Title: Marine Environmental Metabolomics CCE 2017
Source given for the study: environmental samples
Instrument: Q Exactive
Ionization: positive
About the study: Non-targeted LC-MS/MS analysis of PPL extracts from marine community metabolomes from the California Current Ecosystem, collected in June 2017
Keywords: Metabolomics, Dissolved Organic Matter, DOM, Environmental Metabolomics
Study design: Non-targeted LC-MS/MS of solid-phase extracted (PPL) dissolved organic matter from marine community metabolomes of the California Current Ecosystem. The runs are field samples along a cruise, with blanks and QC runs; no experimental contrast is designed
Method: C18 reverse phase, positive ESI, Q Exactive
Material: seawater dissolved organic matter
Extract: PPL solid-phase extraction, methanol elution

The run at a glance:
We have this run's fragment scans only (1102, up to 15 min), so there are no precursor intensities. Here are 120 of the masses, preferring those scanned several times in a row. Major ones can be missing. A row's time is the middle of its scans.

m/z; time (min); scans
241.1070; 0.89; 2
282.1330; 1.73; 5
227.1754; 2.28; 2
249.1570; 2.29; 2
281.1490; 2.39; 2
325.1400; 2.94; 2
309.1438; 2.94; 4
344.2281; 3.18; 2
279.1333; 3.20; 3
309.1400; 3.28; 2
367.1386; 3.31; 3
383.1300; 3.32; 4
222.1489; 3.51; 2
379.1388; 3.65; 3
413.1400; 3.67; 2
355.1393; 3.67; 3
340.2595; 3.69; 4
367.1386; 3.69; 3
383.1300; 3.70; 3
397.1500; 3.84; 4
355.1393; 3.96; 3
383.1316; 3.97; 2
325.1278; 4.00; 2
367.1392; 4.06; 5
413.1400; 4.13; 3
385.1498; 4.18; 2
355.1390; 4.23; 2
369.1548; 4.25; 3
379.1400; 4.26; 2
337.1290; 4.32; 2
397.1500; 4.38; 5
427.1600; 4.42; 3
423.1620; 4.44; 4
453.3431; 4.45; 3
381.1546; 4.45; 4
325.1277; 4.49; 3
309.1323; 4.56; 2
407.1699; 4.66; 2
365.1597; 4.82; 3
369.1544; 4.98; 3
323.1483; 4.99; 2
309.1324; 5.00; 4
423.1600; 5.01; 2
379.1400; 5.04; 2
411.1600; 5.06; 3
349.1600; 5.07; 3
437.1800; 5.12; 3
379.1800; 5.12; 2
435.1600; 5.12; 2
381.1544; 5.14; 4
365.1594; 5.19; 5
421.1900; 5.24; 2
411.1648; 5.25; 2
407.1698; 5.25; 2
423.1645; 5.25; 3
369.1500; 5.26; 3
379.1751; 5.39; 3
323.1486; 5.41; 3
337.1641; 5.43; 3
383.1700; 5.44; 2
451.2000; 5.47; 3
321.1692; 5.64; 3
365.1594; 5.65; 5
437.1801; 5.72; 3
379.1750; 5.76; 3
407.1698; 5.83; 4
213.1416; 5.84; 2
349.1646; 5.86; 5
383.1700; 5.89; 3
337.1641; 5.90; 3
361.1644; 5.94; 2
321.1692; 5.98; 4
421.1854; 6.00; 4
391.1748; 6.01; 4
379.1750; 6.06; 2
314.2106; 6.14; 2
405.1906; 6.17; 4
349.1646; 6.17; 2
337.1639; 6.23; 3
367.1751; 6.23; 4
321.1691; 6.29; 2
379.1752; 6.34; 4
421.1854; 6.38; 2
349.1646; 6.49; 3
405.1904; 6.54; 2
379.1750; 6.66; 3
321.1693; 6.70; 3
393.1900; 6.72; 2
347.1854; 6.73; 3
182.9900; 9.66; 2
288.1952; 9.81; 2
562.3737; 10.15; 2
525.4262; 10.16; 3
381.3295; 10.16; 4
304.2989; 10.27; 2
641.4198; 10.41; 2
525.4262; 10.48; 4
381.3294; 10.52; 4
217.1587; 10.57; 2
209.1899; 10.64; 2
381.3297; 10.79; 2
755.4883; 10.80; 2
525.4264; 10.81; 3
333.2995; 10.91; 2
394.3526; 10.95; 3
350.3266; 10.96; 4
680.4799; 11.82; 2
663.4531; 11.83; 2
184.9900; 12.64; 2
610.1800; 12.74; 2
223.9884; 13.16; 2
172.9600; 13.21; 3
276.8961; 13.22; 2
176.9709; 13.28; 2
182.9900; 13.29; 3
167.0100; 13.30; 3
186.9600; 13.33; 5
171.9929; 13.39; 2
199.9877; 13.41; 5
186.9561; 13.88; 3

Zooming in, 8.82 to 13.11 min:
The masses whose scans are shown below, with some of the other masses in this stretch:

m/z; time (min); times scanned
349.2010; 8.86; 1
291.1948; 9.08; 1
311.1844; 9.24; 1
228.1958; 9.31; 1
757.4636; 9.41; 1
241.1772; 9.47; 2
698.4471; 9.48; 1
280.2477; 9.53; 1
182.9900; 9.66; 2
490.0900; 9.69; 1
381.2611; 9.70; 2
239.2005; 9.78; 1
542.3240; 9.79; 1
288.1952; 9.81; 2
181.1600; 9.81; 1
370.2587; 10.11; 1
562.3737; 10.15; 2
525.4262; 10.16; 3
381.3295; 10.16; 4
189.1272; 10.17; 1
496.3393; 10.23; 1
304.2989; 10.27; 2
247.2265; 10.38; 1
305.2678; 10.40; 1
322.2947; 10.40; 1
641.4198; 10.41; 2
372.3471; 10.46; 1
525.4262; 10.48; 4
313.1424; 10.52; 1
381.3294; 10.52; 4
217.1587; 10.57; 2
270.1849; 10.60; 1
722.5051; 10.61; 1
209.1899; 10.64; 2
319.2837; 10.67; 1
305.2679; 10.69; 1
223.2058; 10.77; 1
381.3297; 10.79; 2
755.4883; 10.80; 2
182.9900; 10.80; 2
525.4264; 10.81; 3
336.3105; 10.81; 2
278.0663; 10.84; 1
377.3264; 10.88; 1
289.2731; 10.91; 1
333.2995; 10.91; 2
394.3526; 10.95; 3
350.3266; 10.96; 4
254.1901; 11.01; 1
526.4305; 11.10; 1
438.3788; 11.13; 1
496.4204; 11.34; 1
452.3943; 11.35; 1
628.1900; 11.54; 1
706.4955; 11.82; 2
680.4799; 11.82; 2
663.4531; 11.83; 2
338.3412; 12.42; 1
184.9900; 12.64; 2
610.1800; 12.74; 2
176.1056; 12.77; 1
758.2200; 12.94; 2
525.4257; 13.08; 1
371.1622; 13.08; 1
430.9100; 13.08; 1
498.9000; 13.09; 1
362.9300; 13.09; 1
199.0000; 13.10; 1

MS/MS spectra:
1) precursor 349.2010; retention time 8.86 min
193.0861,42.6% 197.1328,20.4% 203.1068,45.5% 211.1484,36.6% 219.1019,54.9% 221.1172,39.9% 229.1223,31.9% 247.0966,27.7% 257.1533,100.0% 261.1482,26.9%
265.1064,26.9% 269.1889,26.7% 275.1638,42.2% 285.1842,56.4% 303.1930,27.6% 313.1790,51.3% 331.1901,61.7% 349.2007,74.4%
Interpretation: Composition C20H29O5+; not identified further. Confidence 1.00.
Annotated peaks:
- 193.0861: C11H13O3+
- 197.1328: C15H17+
- 203.1068: C13H15O2+
- 211.1484: C16H19+
- 219.1019: C13H15O3+
- 221.1172: C13H17O3+
- 229.1223: C15H17O2+
- 247.0966: C14H15O4+
- 257.1533: C17H21O2+ (C3H8O3 lost)
- 261.1482: C16H21O3+ (C4H8O2 lost)
- 265.1064: C14H17O5+ (C6H12 lost)
- 275.1638: C17H23O3+ (C3H6O2 lost)
- 285.1842: C19H25O2+ (CH2O2 + H2O lost)
- 313.1790: C20H25O3+ (2 H2O lost)
- 331.1901: C20H27O4+ (H2O lost)
- 349.2007: precursor

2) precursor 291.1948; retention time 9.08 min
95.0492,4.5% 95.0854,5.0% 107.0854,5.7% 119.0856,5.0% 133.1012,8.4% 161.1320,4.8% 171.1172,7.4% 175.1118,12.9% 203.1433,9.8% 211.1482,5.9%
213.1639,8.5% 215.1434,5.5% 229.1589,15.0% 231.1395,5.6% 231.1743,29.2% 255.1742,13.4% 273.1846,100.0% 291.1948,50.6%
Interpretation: C18H27O3+; most likely C18H26O3 as [M+H]+. No structure assigned. Confidence 0.97.
Annotated peaks:
- 95.0492: C6H7O+
- 95.0854: C7H11+
- 107.0854: C8H11+
- 119.0856: C9H11+
- 133.1012: C10H13+
- 161.1320: C12H17+
- 171.1172: C13H15+
- 175.1118: C12H15O+
- 203.1433: C14H19O+ (C4H8O2 lost)
- 211.1482: C16H19+
- 213.1639: C16H21+ (C2H6O3 lost)
- 215.1434: C15H19O+ (C3H8O2 lost)
- 229.1589: C16H21O+ (C2H6O2 lost)
- 231.1743: C16H23O+ (C2H4O2 lost)
- 255.1742: C18H23O+ (2 H2O lost)
- 273.1846: C18H25O2+ (H2O lost)
- 291.1948: precursor

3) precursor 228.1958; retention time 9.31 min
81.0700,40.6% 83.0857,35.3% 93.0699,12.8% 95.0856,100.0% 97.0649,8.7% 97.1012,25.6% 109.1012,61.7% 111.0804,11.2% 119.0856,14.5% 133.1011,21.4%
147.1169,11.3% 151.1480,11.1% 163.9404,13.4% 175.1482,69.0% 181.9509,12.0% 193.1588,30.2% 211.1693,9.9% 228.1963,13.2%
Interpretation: Composition C13H26NO2+; not identified further. Confidence 1.00. Likely class: Fatty Acyls.
Annotated peaks:
- 81.0700: C6H9+
- 83.0857: C6H11+
- 93.0699: C7H9+
- 95.0856: C7H11+
- 97.0649: C6H9O+
- 97.1012: C7H13+
- 109.1012: C8H13+
- 111.0804: C7H11O+
- 119.0856: C9H11+
- 133.1011: C10H13+
- 147.1169: C11H15+
- 151.1480: C11H19+ (C2H7NO2 lost)
- 175.1482: C13H19+ (2 H2O + NH3 lost)
- 193.1588: C13H21O+ (H2O + NH3 lost)
- 211.1693: C13H23O2+ (NH3 lost)
- 228.1963: precursor

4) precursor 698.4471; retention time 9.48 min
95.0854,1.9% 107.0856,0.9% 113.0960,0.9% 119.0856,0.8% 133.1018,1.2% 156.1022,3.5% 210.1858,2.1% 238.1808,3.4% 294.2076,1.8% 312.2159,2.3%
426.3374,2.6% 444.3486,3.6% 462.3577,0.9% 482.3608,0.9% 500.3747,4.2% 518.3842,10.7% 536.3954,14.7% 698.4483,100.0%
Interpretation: Tentative composition C37H64NO11+. A better scan would help confirm this. Confidence 0.87.
Annotated peaks:
- 95.0854: C7H11+
- 107.0856: C8H11+
- 113.0960: C7H13O+
- 119.0856: C9H11+
- 133.1018: C10H13+
- 156.1022: C8H14NO2+
- 210.1858: C13H24NO+
- 238.1808: C14H24NO2+
- 294.2076: C17H28NO3+
- 426.3374: C28H44NO2+
- 444.3486: C28H46NO3+
- 462.3577: C28H48NO4+
- 500.3747: C31H50NO4+
- 518.3842: C31H52NO5+
- 536.3954: C31H54NO6+
- 698.4483: precursor

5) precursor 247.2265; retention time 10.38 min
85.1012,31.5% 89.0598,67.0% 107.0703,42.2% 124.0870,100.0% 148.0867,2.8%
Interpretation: Composition C14H31O3+; not identified further. Confidence 1.00. Likely class: Organooxygen compounds.
Annotated peaks:
- 85.1012: C6H13+
- 107.0703: C4H11O3+

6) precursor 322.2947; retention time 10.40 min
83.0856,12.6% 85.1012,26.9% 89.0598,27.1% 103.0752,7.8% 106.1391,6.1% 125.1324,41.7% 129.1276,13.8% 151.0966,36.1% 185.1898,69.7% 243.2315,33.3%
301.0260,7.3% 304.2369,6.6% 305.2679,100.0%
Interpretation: C17H40NO4+; most likely C17H36O4 as [M+NH4]+. No structure assigned. Confidence 0.93. Likely class: Organooxygen compounds.
Annotated peaks:
- 83.0856: C6H11+
- 85.1012: C6H13+
- 103.0752: C5H11O2+
- 125.1324: C9H17+
- 129.1276: C8H17O+
- 151.0966: C6H15O4+
- 243.2315: C15H31O2+
- 305.2679: C17H37O4+ (NH3 lost)

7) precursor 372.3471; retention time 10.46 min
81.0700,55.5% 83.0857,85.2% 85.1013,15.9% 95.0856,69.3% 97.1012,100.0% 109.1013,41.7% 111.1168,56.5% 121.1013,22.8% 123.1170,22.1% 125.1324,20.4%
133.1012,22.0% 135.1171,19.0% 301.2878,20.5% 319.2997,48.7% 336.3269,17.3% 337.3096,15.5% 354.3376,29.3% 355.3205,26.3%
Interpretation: Composition C22H46NO3+; not identified further. Confidence 1.00.
Annotated peaks:
- 81.0700: C6H9+
- 83.0857: C6H11+
- 85.1013: C6H13+
- 95.0856: C7H11+
- 97.1012: C7H13+
- 109.1013: C8H13+
- 111.1168: C8H15+
- 121.1013: C9H13+
- 123.1170: C9H15+
- 125.1324: C9H17+
- 133.1012: C10H13+
- 135.1171: C10H15+
- 319.2997: C22H39O+ (2 H2O + NH3 lost)
- 336.3269: C22H42NO+ (2 H2O lost)
- 337.3096: C22H41O2+ (H2O + NH3 lost)
- 354.3376: C22H44NO2+ (H2O lost)
- 355.3205: C22H43O3+ (NH3 lost)

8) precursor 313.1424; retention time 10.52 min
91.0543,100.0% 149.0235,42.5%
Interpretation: [M+H]+ of C19H20O4: Benzyl butyl phthalate, CCCCOC(=O)c1ccccc1C(=O)OCc1ccccc1, or an isomer much like it. Confidence 0.94. Likely class: Benzene and substituted derivatives.
Annotated peaks:
- 91.0543: C7H7+
- 149.0235: C8H5O3+

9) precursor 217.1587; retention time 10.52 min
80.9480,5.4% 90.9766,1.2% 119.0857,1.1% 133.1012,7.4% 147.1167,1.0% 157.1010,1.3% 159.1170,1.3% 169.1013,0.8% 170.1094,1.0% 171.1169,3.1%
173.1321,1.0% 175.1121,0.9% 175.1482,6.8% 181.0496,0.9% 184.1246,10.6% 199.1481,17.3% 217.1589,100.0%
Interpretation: Composition C15H21O+; not identified further. Confidence 1.00.
Annotated peaks:
- 119.0857: C9H11+ (C6H10O lost)
- 133.1012: C10H13+ (C5H8O lost)
- 147.1167: C11H15+ (C4H6O lost)
- 157.1010: C12H13+ (C3H8O lost)
- 159.1170: C12H15+ (C3H6O lost)
- 169.1013: C13H13+
- 171.1169: C13H15+ (C2H6O lost)
- 173.1321: C13H17+ (C2H4O lost)
- 175.1121: C12H15O+ (C3H6 lost)
- 175.1482: C13H19+ (C2H2O lost)
- 184.1246: C14H16+•
- 199.1481: C15H19+ (H2O lost)
- 217.1589: precursor

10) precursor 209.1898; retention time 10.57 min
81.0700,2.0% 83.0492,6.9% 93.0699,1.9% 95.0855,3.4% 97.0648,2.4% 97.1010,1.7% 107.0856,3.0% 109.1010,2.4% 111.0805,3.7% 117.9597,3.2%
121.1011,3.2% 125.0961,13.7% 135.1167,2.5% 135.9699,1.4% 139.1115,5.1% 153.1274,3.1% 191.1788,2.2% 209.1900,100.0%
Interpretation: Composition C14H25O+; not identified further. Confidence 1.00.
Annotated peaks:
- 81.0700: C6H9+
- 83.0492: C5H7O+
- 93.0699: C7H9+
- 95.0855: C7H11+
- 97.0648: C6H9O+
- 97.1010: C7H13+
- 107.0856: C8H11+
- 109.1010: C8H13+
- 111.0805: C7H11O+ (C7H14 lost)
- 121.1011: C9H13+ (C5H12O lost)
- 125.0961: C8H13O+ (C6H12 lost)
- 135.1167: C10H15+ (C4H10O lost)
- 139.1115: C9H15O+ (C5H10 lost)
- 153.1274: C10H17O+ (C4H8 lost)
- 191.1788: C14H23+ (H2O lost)
- 209.1900: precursor

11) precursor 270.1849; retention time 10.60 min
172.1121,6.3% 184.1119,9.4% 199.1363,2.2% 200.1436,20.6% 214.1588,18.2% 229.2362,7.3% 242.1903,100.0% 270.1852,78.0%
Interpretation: C18H24NO+; most likely C18H23NO as [M+H]+. No structure assigned. Confidence 0.81.
Annotated peaks:
- 172.1121: C12H14N+ (C6H10O lost)
- 184.1119: C13H14N+ (C5H10O lost)
- 200.1436: C14H18N+ (C4H6O lost)
- 214.1588: C15H20N+ (C3H4O lost)
- 242.1903: C17H24N+ (CO lost)
- 270.1852: precursor

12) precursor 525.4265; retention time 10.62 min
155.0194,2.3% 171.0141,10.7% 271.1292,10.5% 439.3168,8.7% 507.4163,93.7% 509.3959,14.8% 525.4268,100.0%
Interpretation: Neutral losses: H2O to 507.4163. Formula candidates: C30H57N2O5+, score 0.77. Top candidate: [M+H]+ of C30H56N2O5. Assuming C30H57N2O5+: assigned product ions: 509.3959 C29H53N2O5+, 507.4163 C30H55N2O4+, 439.3168 C24H43N2O5+, 271.1292 C12H19N2O5+. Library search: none.

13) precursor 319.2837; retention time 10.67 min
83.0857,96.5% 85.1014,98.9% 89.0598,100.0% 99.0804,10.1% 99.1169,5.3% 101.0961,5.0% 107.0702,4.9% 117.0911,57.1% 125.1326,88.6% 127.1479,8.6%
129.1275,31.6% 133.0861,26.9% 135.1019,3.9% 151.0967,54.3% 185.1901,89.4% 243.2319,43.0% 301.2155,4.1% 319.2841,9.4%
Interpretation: C18H39O4+; most likely C18H38O4 as [M+H]+. No structure assigned. Confidence 0.95. Likely class: Organooxygen compounds.
Annotated peaks:
- 83.0857: C6H11+
- 85.1014: C6H13+
- 99.0804: C6H11O+
- 99.1169: C7H15+
- 101.0961: C6H13O+
- 107.0702: C4H11O3+
- 117.0911: C6H13O2+
- 125.1326: C9H17+
- 127.1479: C9H19+
- 129.1275: C8H17O+
- 151.0967: C6H15O4+
- 185.1901: C12H25O+
- 243.2319: C15H31O2+ (C3H8O2 lost)
- 319.2841: precursor
Candidates for C18H38O4 [M+H]+, with the chance of each:
- 2-[2-[2-(5-methylundecoxy)ethoxy]ethoxy]ethanol, CCCCCCC(C)CCCCOCCOCCOCCO: 5%
- Triethylene Glycol Monododecyl Ether, CCCCCCCCCCCCOCCOCCOCCO: 5%
- other: 90%

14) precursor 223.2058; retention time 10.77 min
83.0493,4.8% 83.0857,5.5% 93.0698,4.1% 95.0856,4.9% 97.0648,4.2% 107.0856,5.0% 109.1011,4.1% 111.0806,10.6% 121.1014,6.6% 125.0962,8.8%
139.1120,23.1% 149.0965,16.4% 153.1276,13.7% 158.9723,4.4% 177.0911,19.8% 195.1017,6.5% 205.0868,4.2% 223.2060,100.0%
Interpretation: C15H27O+; most likely C15H26O as [M+H]+. No structure assigned. Confidence 0.94.
Annotated peaks:
- 83.0493: C5H7O+
- 83.0857: C6H11+
- 93.0698: C7H9+
- 95.0856: C7H11+
- 97.0648: C6H9O+
- 107.0856: C8H11+
- 109.1011: C8H13+
- 111.0806: C7H11O+
- 121.1014: C9H13+
- 125.0962: C8H13O+ (C7H14 lost)
- 139.1120: C9H15O+ (C6H12 lost)
- 153.1276: C10H17O+ (C5H10 lost)
- 223.2060: precursor

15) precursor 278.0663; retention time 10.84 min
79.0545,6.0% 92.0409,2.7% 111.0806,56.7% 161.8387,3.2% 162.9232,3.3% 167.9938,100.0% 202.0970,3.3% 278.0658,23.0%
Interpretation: Tentative composition C14H16NOS2+. Confidence 0.58. Likely class: Benzothiazoles.
Annotated peaks:
- 79.0545: C6H7+
- 111.0806: C7H11O+
- 167.9938: C7H6NS2+
- 278.0658: precursor
Candidates for C14H15NOS2 [M+H]+, with the chance of each:
- 2-(1,3-benzothiazol-2-ylsulfanyl)-2-ethylcyclopentan-1-one, CCC1(Sc2nc3ccccc3s2)CCCC1=O: 20%
- other: 80%

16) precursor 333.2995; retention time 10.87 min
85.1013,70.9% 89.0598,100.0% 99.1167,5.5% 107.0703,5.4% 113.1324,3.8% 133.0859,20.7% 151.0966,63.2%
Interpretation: Composition C19H41O4+; not identified further. Confidence 1.00. Likely class: Organooxygen compounds.
Annotated peaks:
- 85.1013: C6H13+
- 99.1167: C7H15+
- 107.0703: C4H11O3+
- 151.0966: C6H15O4+

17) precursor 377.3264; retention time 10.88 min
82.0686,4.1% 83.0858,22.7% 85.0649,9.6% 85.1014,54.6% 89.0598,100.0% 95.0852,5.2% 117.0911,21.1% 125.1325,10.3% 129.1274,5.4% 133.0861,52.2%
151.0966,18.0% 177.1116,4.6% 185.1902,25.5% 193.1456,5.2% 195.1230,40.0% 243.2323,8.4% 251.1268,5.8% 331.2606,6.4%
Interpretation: C21H45O5+; most likely C21H44O5 as [M+H]+. No structure assigned. Confidence 0.98. Likely class: Organooxygen compounds.
Annotated peaks:
- 83.0858: C6H11+
- 85.0649: C5H9O+
- 85.1014: C6H13+
- 95.0852: C7H11+
- 117.0911: C6H13O2+
- 125.1325: C9H17+
- 129.1274: C8H17O+
- 151.0966: C6H15O4+
- 185.1902: C12H25O+
- 195.1230: C8H19O5+
- 243.2323: C15H31O2+

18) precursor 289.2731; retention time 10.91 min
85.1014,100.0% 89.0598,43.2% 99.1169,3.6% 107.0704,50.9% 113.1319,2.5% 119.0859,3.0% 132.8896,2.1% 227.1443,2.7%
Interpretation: C17H37O3+; most likely C17H36O3 as [M+H]+. No structure assigned. Confidence 0.98.
Annotated peaks:
- 85.1014: C6H13+
- 107.0704: C4H11O3+

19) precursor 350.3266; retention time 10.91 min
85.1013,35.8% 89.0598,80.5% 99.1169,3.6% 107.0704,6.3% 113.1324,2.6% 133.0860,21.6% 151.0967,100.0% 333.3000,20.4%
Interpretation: Tentatively 2-[2-(2-tridecoxyethoxy)ethoxy]ethanol, CCCCCCCCCCCCCOCCOCCOCCO or a related isomer (C19H40O4, [M+NH4]+). Confidence 0.57. Likely class: Organooxygen compounds.
Annotated peaks:
- 85.1013: C6H13+
- 107.0704: C4H11O3+
- 151.0967: C6H15O4+
- 333.3000: C19H41O4+ (NH3 lost)

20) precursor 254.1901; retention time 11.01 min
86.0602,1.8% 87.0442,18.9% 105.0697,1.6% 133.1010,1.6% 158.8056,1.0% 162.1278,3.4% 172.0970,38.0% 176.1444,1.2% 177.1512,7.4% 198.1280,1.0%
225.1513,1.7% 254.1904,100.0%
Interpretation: Low-mass fragments fit 162.1278 C11H16N+. Formula: undetermined. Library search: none.

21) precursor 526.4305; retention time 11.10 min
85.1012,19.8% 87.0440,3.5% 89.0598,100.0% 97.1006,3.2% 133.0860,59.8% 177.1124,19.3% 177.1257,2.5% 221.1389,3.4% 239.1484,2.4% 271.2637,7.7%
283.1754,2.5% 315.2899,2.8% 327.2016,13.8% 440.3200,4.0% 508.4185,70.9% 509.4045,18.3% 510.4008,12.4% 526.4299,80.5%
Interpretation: C27H60NO8+; most likely C27H56O8 as [M+NH4]+. No structure assigned. Confidence 0.93. Likely class: Organooxygen compounds.
Annotated peaks:
- 85.1012: C6H13+
- 271.2637: C17H35O2+
- 327.2016: C14H31O8+
- 509.4045: C27H57O8+ (NH3 lost)
- 510.4008: C26H56NO8+ (CH4 lost)
- 526.4299: precursor
Candidates for C27H56O8 [M+NH4]+, with the chance of each:
- CCCCCCCCCCCCCOCCOCCOCCOCCOCCOCCOCCO: 19%
- CCCCCCCCCCCC(C)OCCOCCOCCOCCOCCOCCOCCO (in silico): 10%
- other: 71%

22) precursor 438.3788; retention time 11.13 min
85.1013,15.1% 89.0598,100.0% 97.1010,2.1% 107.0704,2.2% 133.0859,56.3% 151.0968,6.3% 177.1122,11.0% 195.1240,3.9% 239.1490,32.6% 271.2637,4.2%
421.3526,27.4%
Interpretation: C23H52NO6+; most likely C23H48O6 as [M+NH4]+. No structure assigned. Confidence 0.99.
Annotated peaks:
- 85.1013: C6H13+
- 151.0968: C6H15O4+
- 239.1490: C10H23O6+
- 421.3526: C23H49O6+ (NH3 lost)

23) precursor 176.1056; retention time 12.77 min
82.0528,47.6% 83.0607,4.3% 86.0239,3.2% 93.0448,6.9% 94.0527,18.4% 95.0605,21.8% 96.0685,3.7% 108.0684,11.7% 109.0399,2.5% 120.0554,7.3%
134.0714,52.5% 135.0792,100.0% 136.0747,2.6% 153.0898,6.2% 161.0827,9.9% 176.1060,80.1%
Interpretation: Low-mass fragments fit 134.0714 C7H8N3+, 120.0554 C6H6N3+. Formula: undetermined. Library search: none.

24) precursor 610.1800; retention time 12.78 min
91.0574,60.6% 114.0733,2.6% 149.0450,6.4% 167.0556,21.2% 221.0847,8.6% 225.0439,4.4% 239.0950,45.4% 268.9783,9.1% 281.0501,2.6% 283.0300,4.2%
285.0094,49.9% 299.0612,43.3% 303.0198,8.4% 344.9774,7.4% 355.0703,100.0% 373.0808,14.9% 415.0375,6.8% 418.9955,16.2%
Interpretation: Likely siloxane background ion. Confidence 0.95.

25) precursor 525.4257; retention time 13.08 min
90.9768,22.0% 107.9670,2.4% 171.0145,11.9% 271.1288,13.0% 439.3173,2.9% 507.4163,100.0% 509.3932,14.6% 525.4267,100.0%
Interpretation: Neutral losses: H2O to 507.4163. Formula candidates: C30H57N2O5+, score 0.97. Top candidate: [M+H]+ of C30H56N2O5. Assuming C30H57N2O5+: fragments: 509.3932 C29H53N2O5+, 507.4163 C30H55N2O4+, 271.1288 C12H19N2O5+. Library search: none.

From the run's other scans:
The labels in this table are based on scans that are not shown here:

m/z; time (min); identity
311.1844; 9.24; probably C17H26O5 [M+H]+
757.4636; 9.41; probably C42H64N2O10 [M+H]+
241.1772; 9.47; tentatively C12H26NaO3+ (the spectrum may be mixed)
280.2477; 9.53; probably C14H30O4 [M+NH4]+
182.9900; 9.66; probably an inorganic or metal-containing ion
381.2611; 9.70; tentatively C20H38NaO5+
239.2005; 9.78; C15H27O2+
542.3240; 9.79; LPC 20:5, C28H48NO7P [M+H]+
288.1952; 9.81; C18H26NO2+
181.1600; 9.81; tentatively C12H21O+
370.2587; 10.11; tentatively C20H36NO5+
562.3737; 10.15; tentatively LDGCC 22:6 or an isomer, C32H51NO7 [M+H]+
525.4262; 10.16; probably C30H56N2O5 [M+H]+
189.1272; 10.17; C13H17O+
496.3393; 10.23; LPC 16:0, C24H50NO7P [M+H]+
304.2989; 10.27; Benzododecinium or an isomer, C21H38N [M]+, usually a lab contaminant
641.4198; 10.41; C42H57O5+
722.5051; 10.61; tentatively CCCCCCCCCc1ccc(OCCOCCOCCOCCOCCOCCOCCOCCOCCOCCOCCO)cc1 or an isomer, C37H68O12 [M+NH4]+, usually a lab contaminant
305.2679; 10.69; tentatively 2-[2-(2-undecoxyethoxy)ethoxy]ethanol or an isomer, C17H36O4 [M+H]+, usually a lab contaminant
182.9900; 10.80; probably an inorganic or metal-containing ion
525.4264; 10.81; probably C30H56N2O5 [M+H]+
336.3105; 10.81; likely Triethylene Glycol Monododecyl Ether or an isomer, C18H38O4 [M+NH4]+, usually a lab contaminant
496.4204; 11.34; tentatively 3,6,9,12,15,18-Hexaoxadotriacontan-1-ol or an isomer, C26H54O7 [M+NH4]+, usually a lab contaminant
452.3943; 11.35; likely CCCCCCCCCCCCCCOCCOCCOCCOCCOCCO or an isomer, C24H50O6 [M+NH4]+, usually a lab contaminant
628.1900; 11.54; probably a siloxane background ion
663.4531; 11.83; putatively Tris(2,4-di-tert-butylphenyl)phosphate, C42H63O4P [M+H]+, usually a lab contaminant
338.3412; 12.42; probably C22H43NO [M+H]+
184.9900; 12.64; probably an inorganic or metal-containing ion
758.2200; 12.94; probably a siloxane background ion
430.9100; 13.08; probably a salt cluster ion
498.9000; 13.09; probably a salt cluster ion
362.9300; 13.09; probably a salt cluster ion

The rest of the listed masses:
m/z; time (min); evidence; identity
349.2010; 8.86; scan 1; C20H29O5+
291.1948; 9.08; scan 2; probably C18H26O3 [M+H]+
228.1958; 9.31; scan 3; C13H26NO2+
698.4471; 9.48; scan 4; tentatively C37H64NO11+
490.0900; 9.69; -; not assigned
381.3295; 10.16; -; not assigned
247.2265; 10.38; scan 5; C14H31O3+
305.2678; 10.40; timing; probably [M+H]+ of the molecule that gives 322.2947 (C17H36O4)
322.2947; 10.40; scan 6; probably C17H36O4 [M+NH4]+
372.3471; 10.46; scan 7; C22H46NO3+
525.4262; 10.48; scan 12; not assigned
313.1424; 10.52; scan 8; Benzyl butyl phthalate or an isomer, C19H20O4 [M+H]+, usually a lab contaminant
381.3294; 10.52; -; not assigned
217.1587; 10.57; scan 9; C15H21O+
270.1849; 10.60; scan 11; probably C18H23NO [M+H]+
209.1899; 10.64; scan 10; C14H25O+
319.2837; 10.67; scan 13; probably C18H38O4 [M+H]+
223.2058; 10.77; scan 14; probably C15H26O [M+H]+
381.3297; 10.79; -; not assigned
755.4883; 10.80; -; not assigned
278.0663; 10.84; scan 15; tentatively C14H16NOS2+
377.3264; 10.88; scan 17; probably C21H44O5 [M+H]+
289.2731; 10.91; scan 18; probably C17H36O3 [M+H]+
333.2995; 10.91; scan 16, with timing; probably [M+H]+ of the molecule that gives 350.3266 (tentatively 2-[2-(2-tridecoxyethoxy)ethoxy]ethanol or an isomer), usually a lab contaminant
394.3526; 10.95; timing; probably [M+NH4]+ of the molecule that gives 377.3264 (C21H44O5)
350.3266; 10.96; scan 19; tentatively 2-[2-(2-tridecoxyethoxy)ethoxy]ethanol or an isomer, C19H40O4 [M+NH4]+, usually a lab contaminant
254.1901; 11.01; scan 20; not assigned
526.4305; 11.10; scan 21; probably C27H56O8 [M+NH4]+
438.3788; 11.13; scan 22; probably C23H48O6 [M+NH4]+
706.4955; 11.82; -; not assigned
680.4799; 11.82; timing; probably [M+NH4]+ of the molecule that gives 663.4531 (putatively Tris(2,4-di-tert-butylphenyl)phosphate), usually a lab contaminant
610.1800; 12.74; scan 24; probably a siloxane background ion
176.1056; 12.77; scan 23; not assigned
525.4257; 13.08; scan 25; not assigned
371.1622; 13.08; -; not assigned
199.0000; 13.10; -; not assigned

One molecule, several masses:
- At 10.40 min, 2 masses probably come from one molecule, C17H36O4: 322.2947 [M+NH4]+ and 305.2678 [M+H]+.
- At 10.88 min, 2 masses probably come from one molecule, C21H44O5: 377.3264 [M+H]+ and 394.3526 [M+NH4]+.
- At 10.96 min, 2 masses probably come from one molecule, tentatively 2-[2-(2-tridecoxyethoxy)ethoxy]ethanol or an isomer (C19H40O4), usually a lab contaminant: 350.3266 [M+NH4]+ and 333.2995 [M+H]+.
- At 11.83 min, 2 masses probably come from one molecule, putatively Tris(2,4-di-tert-butylphenyl)phosphate (C42H63O4P), usually a lab contaminant: 663.4531 [M+H]+ and 680.4799 [M+NH4]+.